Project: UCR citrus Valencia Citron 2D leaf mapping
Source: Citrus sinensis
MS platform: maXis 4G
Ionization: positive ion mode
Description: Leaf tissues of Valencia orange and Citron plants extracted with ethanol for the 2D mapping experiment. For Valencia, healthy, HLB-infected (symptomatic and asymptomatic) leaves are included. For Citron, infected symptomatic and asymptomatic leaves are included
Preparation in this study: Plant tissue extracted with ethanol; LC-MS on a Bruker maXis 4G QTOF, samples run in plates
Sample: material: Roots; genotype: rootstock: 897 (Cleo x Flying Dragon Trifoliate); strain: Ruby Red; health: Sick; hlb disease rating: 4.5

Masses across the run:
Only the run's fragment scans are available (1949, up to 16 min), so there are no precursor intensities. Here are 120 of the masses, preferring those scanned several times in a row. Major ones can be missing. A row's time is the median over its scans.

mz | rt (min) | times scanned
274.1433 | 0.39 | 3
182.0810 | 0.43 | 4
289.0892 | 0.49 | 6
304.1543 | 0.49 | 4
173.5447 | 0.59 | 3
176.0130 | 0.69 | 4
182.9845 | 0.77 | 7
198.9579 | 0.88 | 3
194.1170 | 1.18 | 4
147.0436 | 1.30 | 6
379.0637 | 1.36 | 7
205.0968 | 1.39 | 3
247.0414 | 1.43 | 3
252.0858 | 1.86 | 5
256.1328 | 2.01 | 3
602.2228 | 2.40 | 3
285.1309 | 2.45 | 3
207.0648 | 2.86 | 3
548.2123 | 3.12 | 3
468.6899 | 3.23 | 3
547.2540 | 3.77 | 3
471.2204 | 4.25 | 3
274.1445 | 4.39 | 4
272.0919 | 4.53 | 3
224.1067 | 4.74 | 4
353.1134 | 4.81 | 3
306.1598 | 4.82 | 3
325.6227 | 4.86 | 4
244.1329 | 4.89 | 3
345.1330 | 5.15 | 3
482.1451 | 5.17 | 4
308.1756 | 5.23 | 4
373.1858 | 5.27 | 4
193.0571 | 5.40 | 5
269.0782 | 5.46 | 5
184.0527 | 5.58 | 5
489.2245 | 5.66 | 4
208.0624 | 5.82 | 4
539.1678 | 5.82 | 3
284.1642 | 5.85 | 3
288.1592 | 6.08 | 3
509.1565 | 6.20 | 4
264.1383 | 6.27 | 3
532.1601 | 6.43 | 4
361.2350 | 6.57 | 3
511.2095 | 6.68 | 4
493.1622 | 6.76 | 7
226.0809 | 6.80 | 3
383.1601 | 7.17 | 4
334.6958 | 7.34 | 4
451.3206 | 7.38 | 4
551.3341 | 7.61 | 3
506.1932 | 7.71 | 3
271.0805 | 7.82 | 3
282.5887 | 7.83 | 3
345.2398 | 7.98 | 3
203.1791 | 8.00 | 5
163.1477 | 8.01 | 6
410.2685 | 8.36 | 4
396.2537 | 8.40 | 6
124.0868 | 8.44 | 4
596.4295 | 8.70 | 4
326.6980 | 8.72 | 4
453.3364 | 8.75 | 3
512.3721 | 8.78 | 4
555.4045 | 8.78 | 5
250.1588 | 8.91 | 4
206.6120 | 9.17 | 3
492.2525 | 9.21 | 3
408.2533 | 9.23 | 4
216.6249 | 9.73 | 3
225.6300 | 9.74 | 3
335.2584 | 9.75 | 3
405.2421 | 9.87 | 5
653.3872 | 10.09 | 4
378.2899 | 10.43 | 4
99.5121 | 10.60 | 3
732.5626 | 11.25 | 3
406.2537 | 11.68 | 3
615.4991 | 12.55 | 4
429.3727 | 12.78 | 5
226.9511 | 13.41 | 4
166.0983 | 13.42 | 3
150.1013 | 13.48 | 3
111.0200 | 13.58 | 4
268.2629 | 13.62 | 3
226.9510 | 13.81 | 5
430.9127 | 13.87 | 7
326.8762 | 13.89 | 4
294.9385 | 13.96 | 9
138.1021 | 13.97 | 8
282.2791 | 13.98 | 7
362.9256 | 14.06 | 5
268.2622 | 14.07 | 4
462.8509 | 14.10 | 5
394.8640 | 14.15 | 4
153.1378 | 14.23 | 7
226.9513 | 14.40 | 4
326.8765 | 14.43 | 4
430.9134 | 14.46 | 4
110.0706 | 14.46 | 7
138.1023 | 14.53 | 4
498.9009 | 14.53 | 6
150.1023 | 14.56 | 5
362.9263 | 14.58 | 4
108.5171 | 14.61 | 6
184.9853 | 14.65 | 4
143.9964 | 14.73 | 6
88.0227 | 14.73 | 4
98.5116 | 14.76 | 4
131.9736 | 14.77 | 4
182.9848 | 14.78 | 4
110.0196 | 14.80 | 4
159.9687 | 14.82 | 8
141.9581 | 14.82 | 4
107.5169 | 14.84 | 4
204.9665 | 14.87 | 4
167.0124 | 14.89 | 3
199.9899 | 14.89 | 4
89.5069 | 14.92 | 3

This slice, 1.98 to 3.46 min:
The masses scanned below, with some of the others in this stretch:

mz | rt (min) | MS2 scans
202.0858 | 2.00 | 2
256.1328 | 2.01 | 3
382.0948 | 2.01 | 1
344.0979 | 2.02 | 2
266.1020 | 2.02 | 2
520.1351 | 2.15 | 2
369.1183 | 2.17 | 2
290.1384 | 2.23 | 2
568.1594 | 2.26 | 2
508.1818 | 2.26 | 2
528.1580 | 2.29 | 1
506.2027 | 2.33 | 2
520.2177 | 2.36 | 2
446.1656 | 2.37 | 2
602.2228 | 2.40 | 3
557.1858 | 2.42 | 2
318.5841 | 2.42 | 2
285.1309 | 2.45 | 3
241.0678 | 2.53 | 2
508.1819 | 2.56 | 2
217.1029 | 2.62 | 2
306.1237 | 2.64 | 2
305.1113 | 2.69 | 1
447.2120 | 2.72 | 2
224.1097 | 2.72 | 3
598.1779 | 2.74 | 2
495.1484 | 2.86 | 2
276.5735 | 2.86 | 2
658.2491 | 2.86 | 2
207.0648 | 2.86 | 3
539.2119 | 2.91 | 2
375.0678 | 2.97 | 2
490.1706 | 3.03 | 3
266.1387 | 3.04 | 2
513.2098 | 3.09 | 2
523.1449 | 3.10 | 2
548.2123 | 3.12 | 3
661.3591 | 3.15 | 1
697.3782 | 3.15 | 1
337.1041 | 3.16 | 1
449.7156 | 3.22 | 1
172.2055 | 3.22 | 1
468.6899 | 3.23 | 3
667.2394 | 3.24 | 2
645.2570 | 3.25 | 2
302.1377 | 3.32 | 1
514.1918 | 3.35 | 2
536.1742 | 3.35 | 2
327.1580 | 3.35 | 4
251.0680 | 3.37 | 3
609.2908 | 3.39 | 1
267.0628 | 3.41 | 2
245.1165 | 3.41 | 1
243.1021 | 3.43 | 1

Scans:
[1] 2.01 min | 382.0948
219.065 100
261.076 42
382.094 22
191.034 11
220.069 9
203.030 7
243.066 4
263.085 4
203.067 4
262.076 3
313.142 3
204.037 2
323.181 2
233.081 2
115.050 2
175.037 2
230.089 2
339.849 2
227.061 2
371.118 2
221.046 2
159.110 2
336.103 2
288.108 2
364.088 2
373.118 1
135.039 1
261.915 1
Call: Best ion formula, uncertain: C17H20NO7S+. (p = 0.78).
Fragment ions:
382.094 precursor
261.076 C14H13O5+
219.065 C12H11O4+
191.034 C10H7O4+

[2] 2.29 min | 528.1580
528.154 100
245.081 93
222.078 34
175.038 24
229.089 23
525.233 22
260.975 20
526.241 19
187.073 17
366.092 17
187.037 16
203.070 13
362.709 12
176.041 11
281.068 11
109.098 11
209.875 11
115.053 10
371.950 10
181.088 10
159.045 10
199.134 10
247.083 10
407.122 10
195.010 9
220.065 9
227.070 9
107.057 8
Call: Best ion formula, uncertain: C23H30NO11S+. A better scan would help confirm this. (p = 0.58).
Candidates for C23H29NO11S [M+H]+, with the chance of each:
0.11 CC1(C)Oc2ccc3ccc(=O)oc3c2C(SCC(N)C(=O)O)C1OC1OC(CO)C(O)C(O)C1O (in silico)
0.89 none of these
Fragment ions:
528.154 precursor
281.068 C10H17O7S+
245.081 C14H13O4+
229.089 C11H17O3S+
227.070 C14H11O3+
222.078 C8H16NO4S+
220.065 C8H14NO4S+
203.070 C12H11O3+
199.134 C11H19O3+
195.010 C9H7O3S+
181.088 C7H17O3S+
175.038 C10H7O3+
159.045 C10H7O2+
115.053 C9H7+

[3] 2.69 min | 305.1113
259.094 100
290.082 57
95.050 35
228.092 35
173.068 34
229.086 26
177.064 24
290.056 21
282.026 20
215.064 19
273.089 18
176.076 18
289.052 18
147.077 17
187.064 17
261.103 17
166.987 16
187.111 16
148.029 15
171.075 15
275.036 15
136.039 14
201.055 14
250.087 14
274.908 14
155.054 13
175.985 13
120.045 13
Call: Mass differences fit C5H8O4 to 173.068. By mass alone: 95.050 C6H7O+.

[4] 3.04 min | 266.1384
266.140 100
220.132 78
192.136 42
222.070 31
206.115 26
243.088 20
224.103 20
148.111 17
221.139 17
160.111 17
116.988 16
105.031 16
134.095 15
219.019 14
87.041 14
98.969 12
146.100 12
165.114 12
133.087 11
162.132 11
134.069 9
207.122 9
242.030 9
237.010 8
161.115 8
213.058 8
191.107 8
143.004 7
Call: Ion formula C14H20NO4+; adduct and structure open.

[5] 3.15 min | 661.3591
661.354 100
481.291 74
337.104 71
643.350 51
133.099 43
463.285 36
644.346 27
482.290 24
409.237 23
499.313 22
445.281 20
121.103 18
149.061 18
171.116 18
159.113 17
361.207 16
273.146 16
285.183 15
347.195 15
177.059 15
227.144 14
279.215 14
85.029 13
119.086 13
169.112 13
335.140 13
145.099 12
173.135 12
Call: Best ion formula, uncertain: C36H53O11+. (p = 0.63).
Fragment ions:
661.354 precursor
643.350 C36H51O10+ loss of H2O
481.291 C30H41O5+
463.285 C30H39O4+
445.281 C23H41O8+
409.237 C26H33O4+
337.104 C20H17O5+
335.140 C25H19O+
285.183 C19H25O2+
279.215 C14H31O5+
273.146 C17H21O3+
227.144 C16H19O+
171.116 C13H15+
119.086 C9H11+
85.029 C4H5O2+

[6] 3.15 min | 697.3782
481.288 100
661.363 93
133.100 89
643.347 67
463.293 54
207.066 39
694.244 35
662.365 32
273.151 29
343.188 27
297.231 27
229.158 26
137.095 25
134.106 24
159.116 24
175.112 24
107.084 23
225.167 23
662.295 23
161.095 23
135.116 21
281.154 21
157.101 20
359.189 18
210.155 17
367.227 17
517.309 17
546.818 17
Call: Best ion formula, uncertain: C36H57O13+. (p = 0.63).
Fragment ions:
661.363 C36H53O11+ loss of 2 H2O
643.347 C36H51O10+ loss of 3 H2O
463.293 C23H43O9+
367.227 C24H31O3+
359.189 C14H31O10+
343.188 C21H27O4+
281.154 C19H21O2+
229.158 C16H21O+
207.066 C11H11O4+
175.112 C12H15O+
161.095 C11H13O+
159.116 C12H15+
157.101 C12H13+
137.095 C9H13O+
135.116 C10H15+
133.100 C10H13+

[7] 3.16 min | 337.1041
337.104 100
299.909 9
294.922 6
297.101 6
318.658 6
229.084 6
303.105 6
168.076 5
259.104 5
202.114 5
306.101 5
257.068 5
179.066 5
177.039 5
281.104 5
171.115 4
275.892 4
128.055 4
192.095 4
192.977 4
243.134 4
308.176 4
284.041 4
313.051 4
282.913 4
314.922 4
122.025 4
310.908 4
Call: Best ion formula, uncertain: C20H17O5+. A better scan would help confirm this.

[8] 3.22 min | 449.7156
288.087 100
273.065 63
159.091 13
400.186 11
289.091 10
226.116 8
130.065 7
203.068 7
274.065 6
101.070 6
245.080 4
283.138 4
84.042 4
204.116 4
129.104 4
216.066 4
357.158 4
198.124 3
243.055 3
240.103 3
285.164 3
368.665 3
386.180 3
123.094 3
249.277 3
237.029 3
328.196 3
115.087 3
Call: By mass alone: 130.065 C9H8N+, 101.070 C4H9N2O+.

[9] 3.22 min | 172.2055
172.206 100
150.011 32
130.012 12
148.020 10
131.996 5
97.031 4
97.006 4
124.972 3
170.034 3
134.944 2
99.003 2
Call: Best ion formula, uncertain: C11H26N+.

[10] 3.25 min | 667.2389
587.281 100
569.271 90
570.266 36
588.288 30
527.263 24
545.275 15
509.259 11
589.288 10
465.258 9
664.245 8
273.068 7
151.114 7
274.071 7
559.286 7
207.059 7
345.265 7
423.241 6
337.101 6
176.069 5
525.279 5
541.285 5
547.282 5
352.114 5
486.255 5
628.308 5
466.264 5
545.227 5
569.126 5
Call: Ion C30H44NaO13S+, likely [M+Na]+ of C30H44O13S; structure open. Another ion of the same compound would help confirm this. (p = 0.76).
Fragment ions:
587.281 C30H44NaO10+ loss of SO3
569.271 C30H42NaO9+ loss of H2O4S
569.126 C23H30NaO13S+ loss of C7H14
559.286 C29H44NaO9+
547.282 C28H44NaO9+
545.275 C28H42NaO9+
525.279 C29H42NaO7+
465.258 C27H38NaO5+
345.265 C19H37O5+

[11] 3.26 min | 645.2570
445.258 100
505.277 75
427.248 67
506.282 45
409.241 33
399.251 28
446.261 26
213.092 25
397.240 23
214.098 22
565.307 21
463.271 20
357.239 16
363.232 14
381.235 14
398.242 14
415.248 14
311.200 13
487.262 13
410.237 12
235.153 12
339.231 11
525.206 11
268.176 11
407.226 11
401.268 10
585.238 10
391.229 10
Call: Appears at about the same time as scan 10, and the two masses fit one molecule, C30H44O13S, as [M+Na]+ there and [M+H]+ here. The ion is then C30H45O13S+.
Fragment ions:
585.238 C28H41O11S+ loss of C2H4O2
505.277 C28H41O8+
399.251 C25H35O4+
357.239 C23H33O3+
339.231 C23H31O2+
311.200 C21H27O2+
213.092 C14H13O2+

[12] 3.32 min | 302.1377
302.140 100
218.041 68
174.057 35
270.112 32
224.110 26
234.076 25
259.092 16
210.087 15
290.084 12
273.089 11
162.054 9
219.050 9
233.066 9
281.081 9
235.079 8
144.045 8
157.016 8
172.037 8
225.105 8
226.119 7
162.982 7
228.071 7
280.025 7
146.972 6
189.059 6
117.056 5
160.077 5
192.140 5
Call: Best ion formula, uncertain: C17H20NO4+. A better scan would help confirm this.

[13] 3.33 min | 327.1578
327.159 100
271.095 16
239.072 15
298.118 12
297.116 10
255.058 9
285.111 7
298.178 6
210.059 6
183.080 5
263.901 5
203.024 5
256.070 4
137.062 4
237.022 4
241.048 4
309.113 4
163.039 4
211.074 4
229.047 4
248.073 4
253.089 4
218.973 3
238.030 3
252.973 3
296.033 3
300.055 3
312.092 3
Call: Best ion formula, uncertain: C20H23O4+.

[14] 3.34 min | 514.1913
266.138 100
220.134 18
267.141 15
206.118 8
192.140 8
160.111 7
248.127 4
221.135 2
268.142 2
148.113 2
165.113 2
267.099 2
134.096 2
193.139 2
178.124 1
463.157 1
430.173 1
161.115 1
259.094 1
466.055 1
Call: Best ion formula, uncertain: C23H32NO12+. Another ion of the same compound would help confirm this. (p = 0.69).
Fragment ions:
266.138 C14H20NO4+
220.134 C13H18NO2+
206.118 C12H16NO2+
192.140 C12H18NO+
160.111 C11H14N+

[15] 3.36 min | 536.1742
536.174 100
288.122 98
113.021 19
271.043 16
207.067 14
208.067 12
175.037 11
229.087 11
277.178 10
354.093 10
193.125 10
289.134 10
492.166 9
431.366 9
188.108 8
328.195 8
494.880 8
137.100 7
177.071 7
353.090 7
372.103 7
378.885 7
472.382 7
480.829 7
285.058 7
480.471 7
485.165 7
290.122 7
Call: Best ion formula, uncertain: C23H31NNaO12+. A better scan would help confirm this. (p = 0.69).
Fragment ions:
536.174 precursor
354.093 C17H17NNaO6+
229.087 C14H13O3+
207.067 C11H11O4+
188.108 C12H14NO+
177.071 C14H9+
113.021 C3H6NaO3+

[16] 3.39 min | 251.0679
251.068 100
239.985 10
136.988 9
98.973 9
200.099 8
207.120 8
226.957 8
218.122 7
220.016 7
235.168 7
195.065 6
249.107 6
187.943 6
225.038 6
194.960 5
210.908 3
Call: Ion formula C14H12NaO3+; adduct and structure open. Another ion of the same compound would help confirm this.

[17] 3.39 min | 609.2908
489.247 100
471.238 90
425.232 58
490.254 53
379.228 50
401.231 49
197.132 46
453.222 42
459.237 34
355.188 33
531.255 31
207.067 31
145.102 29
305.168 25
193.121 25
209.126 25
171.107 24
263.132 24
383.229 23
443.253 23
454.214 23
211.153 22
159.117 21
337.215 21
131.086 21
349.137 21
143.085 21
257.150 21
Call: Best ion formula, uncertain: C31H45O12+. A better scan would help confirm this. (p = 0.80).
Fragment ions:
531.255 C29H39O9+ loss of C2H6O3
489.247 C27H37O8+
471.238 C27H35O7+
459.237 C26H35O7+
425.232 C26H33O5+
401.231 C24H33O5+
383.229 C17H35O9+
379.228 C25H31O3+
355.188 C22H27O4+
349.137 C11H25O12+
337.215 C23H29O2+
197.132 C15H17+
193.121 C12H17O2+
159.117 C12H15+
145.102 C11H13+
143.085 C11H11+
131.086 C10H11+

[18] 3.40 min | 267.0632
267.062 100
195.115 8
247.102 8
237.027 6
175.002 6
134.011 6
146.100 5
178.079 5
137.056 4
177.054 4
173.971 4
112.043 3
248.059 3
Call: Ion formula C14H12NaO4+; adduct and structure open. Another ion of the same compound would help confirm this.

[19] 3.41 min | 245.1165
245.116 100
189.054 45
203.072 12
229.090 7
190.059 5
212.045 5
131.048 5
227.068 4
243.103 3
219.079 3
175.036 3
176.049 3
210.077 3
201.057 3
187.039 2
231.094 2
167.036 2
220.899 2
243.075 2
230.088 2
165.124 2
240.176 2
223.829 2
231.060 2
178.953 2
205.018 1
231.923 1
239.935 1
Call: Ion C15H17O3+, likely [M+H]+ of C15H16O3; structure open. (p = 0.87).
Candidates for C15H16O3 [M+H]+, with the chance of each:
0.20 Osthole, COc1ccc2ccc(=O)oc2c1CC=C(C)C
0.03 7-methoxy-8-[(E)-3-methylbut-1-enyl]chromen-2-one, COc1ccc2ccc(=O)oc2c1C=CC(C)C
0.77 none of these
Fragment ions:
245.116 precursor
189.054 C11H9O3+ loss of C4H8
187.039 C11H7O3+ loss of C4H10
131.048 C9H7O+

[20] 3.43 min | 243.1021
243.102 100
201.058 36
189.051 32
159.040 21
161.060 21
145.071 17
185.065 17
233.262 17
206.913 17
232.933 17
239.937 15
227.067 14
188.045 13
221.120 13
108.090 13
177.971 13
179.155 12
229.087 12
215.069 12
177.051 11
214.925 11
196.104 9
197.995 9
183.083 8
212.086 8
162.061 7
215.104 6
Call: Ion formula C15H15O3+; adduct and structure open. A better scan would help confirm this. Much of the strong signal is not assigned to this ion.

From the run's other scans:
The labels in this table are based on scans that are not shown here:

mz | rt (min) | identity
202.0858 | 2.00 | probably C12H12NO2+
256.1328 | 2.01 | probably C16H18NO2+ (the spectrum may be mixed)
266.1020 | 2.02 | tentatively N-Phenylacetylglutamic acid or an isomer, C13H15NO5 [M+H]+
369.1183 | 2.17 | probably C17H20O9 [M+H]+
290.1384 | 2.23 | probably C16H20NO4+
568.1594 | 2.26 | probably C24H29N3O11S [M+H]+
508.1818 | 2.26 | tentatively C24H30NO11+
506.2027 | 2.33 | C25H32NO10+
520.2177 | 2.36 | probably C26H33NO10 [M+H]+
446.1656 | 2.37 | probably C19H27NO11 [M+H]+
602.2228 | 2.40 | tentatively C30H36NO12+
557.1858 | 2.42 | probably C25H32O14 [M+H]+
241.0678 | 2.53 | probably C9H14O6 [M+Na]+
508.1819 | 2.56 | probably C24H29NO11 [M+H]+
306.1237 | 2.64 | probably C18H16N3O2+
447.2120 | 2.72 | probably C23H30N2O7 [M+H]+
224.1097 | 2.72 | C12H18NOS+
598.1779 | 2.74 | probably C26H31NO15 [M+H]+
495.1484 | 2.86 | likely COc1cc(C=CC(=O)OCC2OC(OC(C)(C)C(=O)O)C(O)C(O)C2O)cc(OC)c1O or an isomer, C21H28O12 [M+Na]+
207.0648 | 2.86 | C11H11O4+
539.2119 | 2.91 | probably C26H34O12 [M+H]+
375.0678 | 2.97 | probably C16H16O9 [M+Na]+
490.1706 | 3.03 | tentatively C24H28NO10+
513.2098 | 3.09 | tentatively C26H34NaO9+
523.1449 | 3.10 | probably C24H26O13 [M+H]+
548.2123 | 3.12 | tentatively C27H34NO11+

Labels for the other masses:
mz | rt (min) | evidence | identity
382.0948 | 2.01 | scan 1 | tentatively C17H20NO7S+
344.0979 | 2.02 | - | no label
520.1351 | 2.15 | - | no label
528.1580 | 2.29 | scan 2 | tentatively C23H30NO11S+
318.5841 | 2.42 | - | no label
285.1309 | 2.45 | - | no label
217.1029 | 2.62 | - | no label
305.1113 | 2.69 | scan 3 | no label
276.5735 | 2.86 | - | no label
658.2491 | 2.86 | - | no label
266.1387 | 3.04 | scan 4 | probably C14H20NO4+
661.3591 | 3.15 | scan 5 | tentatively C36H53O11+
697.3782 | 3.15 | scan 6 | tentatively C36H57O13+
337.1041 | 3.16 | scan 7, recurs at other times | tentatively C20H17O5+ (perhaps background, or a peak's tail)
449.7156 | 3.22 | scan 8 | no label
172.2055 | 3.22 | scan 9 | tentatively C11H26N+
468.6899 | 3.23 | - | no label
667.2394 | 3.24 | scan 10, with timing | probably [M+Na]+ of the molecule that gives 645.2570 (C30H44O13S)
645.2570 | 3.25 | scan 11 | probably C30H44O13S [M+H]+
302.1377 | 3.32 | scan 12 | tentatively C17H20NO4+
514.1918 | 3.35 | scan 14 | tentatively C23H32NO12+
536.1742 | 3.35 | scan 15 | tentatively C23H31NNaO12+
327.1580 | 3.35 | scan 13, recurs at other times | tentatively C20H23O4+ (perhaps background, or a peak's tail)
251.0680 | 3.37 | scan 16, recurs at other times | probably C14H12NaO3+ (perhaps background, or a peak's tail)
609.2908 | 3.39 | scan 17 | tentatively C31H45O12+
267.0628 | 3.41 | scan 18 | probably C14H12NaO4+
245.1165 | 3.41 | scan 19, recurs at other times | probably C15H16O3 [M+H]+ (perhaps background, or a peak's tail)
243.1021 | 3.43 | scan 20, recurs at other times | probably C15H15O3+ (the spectrum may be mixed) (perhaps background, or a peak's tail)

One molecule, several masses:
- At 3.25 min, 2 masses probably come from one molecule, C30H44O13S: 645.2570 [M+H]+ and 667.2394 [M+Na]+.